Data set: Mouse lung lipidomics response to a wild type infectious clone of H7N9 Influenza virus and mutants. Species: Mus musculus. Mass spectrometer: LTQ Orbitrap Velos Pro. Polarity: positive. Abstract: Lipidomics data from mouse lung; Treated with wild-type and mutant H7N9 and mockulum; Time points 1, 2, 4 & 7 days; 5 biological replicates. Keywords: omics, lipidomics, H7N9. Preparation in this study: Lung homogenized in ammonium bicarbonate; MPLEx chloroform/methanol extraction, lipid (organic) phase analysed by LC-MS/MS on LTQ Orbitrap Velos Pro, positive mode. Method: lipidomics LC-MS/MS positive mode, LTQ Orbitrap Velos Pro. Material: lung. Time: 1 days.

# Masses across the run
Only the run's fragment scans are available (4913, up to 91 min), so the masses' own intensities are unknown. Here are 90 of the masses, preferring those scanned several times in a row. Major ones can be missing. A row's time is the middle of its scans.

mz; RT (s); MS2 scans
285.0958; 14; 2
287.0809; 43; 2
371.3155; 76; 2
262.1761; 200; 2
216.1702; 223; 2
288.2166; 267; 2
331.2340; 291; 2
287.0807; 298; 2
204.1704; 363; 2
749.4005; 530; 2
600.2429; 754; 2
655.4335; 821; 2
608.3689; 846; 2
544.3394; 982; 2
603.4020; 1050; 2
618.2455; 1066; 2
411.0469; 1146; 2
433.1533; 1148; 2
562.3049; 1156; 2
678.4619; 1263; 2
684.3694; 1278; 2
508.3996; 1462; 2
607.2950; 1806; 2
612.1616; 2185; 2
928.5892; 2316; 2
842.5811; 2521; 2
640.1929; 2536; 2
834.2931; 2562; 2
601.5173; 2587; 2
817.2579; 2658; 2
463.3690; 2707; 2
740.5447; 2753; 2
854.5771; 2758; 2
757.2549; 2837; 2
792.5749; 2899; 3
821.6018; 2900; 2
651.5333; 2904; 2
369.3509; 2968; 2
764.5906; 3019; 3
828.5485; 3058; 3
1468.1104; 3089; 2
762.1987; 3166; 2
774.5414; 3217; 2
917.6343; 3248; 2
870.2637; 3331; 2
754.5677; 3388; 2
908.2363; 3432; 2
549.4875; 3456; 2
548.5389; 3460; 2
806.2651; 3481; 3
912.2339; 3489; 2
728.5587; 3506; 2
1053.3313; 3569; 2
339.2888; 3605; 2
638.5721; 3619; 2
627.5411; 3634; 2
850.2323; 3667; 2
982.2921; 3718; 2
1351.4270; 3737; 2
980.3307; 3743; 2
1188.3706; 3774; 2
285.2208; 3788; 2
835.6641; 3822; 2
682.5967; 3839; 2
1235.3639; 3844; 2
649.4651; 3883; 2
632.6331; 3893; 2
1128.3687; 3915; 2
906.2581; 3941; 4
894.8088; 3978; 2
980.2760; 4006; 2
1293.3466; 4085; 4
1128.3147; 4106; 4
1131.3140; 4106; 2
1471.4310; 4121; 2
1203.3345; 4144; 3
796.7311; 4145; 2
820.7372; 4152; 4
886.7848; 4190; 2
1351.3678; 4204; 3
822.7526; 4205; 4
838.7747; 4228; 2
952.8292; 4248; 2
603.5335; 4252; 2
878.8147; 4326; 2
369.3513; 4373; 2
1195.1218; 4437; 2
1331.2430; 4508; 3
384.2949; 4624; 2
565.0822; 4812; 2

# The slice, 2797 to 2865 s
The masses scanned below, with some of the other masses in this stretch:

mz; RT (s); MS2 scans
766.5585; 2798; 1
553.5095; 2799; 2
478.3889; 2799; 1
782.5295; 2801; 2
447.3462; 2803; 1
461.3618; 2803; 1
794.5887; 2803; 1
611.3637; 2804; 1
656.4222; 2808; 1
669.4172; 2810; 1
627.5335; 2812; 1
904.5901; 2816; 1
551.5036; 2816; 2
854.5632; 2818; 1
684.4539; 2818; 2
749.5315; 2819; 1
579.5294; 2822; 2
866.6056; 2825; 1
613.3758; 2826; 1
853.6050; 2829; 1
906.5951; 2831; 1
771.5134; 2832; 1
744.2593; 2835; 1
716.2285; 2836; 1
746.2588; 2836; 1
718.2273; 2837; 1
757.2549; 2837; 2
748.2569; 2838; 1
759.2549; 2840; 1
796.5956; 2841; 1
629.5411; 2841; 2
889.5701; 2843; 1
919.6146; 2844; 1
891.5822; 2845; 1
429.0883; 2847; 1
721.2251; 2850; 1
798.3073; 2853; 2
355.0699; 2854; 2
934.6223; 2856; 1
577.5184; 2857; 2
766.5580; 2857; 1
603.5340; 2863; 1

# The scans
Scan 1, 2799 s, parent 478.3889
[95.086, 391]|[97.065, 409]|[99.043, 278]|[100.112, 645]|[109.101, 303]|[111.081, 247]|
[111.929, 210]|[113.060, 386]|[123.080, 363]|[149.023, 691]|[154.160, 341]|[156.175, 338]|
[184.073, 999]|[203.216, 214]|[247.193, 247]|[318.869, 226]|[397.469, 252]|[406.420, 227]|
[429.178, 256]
By mass alone: 156.175 C10H22N+, 113.060 C6H9O2+, 111.081 C7H11O+, 109.101 C8H13+, 100.112 C6H14N+, 97.065 C6H9O+, 95.086 C7H11+. No formula scored well. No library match.

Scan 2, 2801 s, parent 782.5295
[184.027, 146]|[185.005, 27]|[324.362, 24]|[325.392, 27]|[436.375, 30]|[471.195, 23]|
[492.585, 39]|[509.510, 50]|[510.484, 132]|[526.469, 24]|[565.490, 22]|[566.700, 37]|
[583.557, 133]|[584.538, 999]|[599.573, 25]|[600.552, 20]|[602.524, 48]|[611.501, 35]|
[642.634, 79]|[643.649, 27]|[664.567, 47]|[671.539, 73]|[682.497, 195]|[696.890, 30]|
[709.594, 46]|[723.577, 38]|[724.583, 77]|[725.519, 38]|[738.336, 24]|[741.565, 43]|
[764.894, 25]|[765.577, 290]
Ion formula probably C43H77NO9P+.
Peak formulas, by exact mass:
- 509.510 = C37H65+
- 682.497 = C42H69NO4P+

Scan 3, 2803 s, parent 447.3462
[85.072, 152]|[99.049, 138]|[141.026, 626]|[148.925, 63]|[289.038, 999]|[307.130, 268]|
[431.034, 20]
Ion formula probably C28H47O4+. A better scan would help confirm this. Some main peaks are unassigned, so the spectrum may be mixed.

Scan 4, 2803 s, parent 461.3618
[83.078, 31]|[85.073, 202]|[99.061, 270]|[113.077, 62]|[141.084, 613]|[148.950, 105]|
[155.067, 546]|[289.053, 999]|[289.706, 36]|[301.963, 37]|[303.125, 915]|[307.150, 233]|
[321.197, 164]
Ion formula probably C29H49O4+. Another ion of the same compound would help confirm this. Some main peaks are unassigned, so the spectrum may be mixed.

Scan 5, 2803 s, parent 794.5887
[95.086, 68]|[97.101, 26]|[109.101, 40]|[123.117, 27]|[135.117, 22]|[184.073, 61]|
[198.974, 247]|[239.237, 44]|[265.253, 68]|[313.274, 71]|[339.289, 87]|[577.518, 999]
Ion formula probably C42H85NO10P+.
Peak formulas, by exact mass:
- 95.086 = C7H11+
- 109.101 = C8H13+
- 184.073 = C5H15NO4P+
- 239.237 = C16H31O+
- 265.253 = C18H33O+
- 313.274 = C19H37O3+
- 339.289 = C21H39O3+
- 577.518 = C37H69O4+

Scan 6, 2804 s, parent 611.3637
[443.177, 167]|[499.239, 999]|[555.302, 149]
Ion formula probably C40H52O3P+. (p = 0.66). Likely class: Benzene and substituted derivatives.
Peak formulas, by exact mass:
- 443.177 = C28H28O3P+
- 499.239 = C32H36O3P+
- 555.302 = C36H44O3P+
Structure candidates for C40H51O3P [M+H]+, most likely first:
- CC(C)(C)c1ccc(OP(Oc2ccc(-c3ccccc3)cc2)Oc2ccc(C(C)(C)C)cc2C(C)(C)C)c(C(C)(C)C)c1 (in silico), p=0.10
- something else, p=0.90

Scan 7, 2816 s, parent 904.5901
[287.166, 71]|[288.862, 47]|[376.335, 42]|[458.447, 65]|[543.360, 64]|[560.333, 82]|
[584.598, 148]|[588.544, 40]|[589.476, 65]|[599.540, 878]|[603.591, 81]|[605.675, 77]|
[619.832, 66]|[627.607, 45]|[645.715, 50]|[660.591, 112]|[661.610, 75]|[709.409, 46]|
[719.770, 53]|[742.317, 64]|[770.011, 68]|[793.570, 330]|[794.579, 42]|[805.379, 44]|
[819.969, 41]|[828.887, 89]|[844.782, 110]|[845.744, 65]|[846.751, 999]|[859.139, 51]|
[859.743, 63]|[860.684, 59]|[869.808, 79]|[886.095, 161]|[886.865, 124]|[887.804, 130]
Ion formula probably C47H87NO13P+.

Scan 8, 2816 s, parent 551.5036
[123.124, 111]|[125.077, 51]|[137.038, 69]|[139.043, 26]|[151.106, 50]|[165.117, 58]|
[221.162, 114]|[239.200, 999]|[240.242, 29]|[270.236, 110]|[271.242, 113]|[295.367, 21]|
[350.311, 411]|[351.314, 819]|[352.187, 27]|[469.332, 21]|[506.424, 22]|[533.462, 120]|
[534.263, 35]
Composition C35H67O4+; not identified further. A better scan would help confirm this.

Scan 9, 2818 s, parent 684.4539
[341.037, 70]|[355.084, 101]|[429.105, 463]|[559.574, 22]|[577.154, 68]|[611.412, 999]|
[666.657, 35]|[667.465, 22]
Reads as siloxane background ion. A better scan would help confirm this. (p = 0.93)

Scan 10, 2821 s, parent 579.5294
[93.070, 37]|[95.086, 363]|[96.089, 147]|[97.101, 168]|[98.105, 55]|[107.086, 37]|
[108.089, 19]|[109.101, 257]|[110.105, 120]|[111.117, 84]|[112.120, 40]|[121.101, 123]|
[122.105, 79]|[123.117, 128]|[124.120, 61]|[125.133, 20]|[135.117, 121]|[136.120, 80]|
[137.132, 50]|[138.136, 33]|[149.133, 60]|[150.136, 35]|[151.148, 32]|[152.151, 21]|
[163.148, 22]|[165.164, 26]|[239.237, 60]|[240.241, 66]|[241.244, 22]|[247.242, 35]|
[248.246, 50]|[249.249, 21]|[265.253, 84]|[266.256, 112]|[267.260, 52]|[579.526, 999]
By mass alone: 165.164 C12H21+, 163.148 C12H19+, 151.148 C11H19+, 149.133 C11H17+, 137.132 C10H17+, 135.117 C10H15+, 125.133 C9H17+, 123.117 C9H15+, 121.101 C9H13+, 111.117 C8H15+, 109.101 C8H13+, 107.086 C8H11+, 97.101 C7H13+, 95.086 C7H11+, 93.070 C7H9+. No formula scored well. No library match.

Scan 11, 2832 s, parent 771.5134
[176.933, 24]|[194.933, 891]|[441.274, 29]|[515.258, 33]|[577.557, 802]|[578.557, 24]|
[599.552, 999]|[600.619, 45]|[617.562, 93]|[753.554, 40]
Ion formula probably C40H77NaO10P+.
Peak formulas, by exact mass:
- 194.933 = C3O8P+
- 577.557 = C38H73O3+
- 599.552 = C37H76O3P+

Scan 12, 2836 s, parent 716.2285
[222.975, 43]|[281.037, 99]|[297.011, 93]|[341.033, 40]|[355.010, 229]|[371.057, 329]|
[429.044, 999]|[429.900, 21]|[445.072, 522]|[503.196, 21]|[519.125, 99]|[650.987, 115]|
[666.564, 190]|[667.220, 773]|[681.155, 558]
Reads as siloxane background ion. A better scan would help confirm this. (p = 0.93)

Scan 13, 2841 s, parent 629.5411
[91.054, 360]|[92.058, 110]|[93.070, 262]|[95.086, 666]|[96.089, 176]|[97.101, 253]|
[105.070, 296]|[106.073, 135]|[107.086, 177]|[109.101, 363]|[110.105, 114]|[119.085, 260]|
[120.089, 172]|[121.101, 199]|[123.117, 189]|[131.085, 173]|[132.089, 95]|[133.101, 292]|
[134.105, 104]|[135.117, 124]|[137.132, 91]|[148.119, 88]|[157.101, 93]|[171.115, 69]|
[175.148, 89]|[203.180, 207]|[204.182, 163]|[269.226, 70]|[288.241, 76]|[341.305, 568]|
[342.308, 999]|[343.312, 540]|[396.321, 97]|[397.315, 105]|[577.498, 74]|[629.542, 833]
By mass alone: 157.101 C12H13+, 135.117 C10H15+, 133.101 C10H13+, 131.085 C10H11+, 123.117 C9H15+, 121.101 C9H13+, 119.085 C9H11+, 109.101 C8H13+, 107.086 C8H11+, 105.070 C8H9+, 97.101 C7H13+, 95.086 C7H11+, 93.070 C7H9+, 91.054 C7H7+. No formula scored well. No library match.

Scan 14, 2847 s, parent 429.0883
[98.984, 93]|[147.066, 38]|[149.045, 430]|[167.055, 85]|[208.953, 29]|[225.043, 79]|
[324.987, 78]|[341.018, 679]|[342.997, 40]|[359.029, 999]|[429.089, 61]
Reads as siloxane background ion. (p = 0.95)

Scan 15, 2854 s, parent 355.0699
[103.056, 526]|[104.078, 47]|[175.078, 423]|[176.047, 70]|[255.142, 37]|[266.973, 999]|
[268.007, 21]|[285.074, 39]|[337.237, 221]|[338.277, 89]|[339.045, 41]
Reads as inorganic or metal-containing ion. (p = 0.80)

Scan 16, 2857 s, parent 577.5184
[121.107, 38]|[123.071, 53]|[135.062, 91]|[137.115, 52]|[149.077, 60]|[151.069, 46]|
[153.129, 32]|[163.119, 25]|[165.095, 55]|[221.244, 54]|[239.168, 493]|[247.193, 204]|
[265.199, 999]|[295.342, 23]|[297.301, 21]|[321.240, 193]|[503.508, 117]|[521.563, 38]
Composition C37H69O4+; not identified further. A better scan would help confirm this.

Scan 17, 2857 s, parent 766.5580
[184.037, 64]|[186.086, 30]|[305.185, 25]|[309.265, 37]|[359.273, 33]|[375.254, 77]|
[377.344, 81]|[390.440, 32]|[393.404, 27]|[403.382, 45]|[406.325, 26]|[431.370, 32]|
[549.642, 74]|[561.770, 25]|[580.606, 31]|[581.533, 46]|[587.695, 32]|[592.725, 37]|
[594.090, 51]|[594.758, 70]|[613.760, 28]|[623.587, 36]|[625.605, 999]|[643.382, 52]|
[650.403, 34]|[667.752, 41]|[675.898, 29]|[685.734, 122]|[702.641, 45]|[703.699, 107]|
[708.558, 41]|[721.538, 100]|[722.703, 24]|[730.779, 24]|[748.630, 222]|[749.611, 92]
Ion formula probably C40H81NO10P+.

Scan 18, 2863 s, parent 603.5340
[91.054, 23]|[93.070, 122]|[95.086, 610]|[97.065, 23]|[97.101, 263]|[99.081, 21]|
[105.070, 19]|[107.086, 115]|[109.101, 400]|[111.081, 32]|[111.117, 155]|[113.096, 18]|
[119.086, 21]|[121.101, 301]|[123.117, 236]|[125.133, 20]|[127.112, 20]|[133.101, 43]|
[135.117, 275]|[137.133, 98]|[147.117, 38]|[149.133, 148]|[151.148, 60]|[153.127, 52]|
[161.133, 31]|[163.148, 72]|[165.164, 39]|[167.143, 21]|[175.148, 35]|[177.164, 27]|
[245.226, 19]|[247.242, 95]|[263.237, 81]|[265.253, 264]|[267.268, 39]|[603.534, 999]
Likely formula C39H72O5 ([M+H-H2O]+, ion C39H71O4+). (p = 0.96). Likely class: Glycerolipids.
Peak formulas, by exact mass:
- 93.070 = C7H9+
- 95.086 = C7H11+
- 97.101 = C7H13+
- 107.086 = C8H11+
- 109.101 = C8H13+
- 111.081 = C7H11O+
- 111.117 = C8H15+
- 121.101 = C9H13+
- 123.117 = C9H15+
- 133.101 = C10H13+
- 135.117 = C10H15+
- 137.133 = C10H17+
- 147.117 = C11H15+
- 149.133 = C11H17+
- 151.148 = C11H19+
- 153.127 = C10H17O+
- 161.133 = C12H17+
- 163.148 = C12H19+
- 165.164 = C12H21+
- 175.148 = C13H19+
- 177.164 = C13H21+
- 247.242 = C18H31+
- 263.237 = C18H31O+
- 265.253 = C18H33O+
- 267.268 = C18H35O+
- 603.534 = precursor

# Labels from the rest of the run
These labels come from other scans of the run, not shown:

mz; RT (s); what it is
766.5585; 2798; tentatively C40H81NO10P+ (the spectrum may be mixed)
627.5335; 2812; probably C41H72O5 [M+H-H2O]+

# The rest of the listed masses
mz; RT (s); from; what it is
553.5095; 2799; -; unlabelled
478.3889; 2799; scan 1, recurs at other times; unlabelled (perhaps background, or a peak's tail)
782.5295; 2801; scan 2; tentatively C43H77NO9P+
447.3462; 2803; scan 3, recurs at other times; tentatively C28H47O4+ (the spectrum may be mixed) (perhaps background, or a peak's tail)
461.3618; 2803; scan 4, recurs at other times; tentatively C29H49O4+ (the spectrum may be mixed) (perhaps background, or a peak's tail)
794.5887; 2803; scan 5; tentatively C42H85NO10P+
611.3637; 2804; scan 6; tentatively C40H52O3P+
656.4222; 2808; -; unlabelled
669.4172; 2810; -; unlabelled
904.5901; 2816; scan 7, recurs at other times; tentatively C47H87NO13P+ (perhaps background, or a peak's tail)
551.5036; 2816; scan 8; probably C35H67O4+
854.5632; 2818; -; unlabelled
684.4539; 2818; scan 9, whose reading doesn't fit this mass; unlabelled
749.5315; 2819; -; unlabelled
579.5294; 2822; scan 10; unlabelled
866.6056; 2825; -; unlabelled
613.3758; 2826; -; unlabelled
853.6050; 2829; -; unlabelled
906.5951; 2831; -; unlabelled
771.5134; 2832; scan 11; tentatively C40H77NaO10P+
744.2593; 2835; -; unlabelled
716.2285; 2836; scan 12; probably a siloxane background ion
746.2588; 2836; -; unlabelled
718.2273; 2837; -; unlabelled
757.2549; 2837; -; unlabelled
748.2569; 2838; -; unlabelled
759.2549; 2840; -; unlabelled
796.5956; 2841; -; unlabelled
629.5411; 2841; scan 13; unlabelled
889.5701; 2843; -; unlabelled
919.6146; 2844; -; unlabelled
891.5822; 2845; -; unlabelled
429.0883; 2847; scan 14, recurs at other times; probably a siloxane background ion (perhaps background, or a peak's tail)
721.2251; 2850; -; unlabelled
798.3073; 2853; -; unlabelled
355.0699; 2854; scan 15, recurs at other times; probably an inorganic or metal-containing ion (perhaps background, or a peak's tail)
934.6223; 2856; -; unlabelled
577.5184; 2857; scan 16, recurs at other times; probably C37H69O4+ (perhaps background, or a peak's tail)
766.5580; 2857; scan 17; tentatively C40H81NO10P+
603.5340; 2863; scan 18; probably C39H72O5 [M+H-H2O]+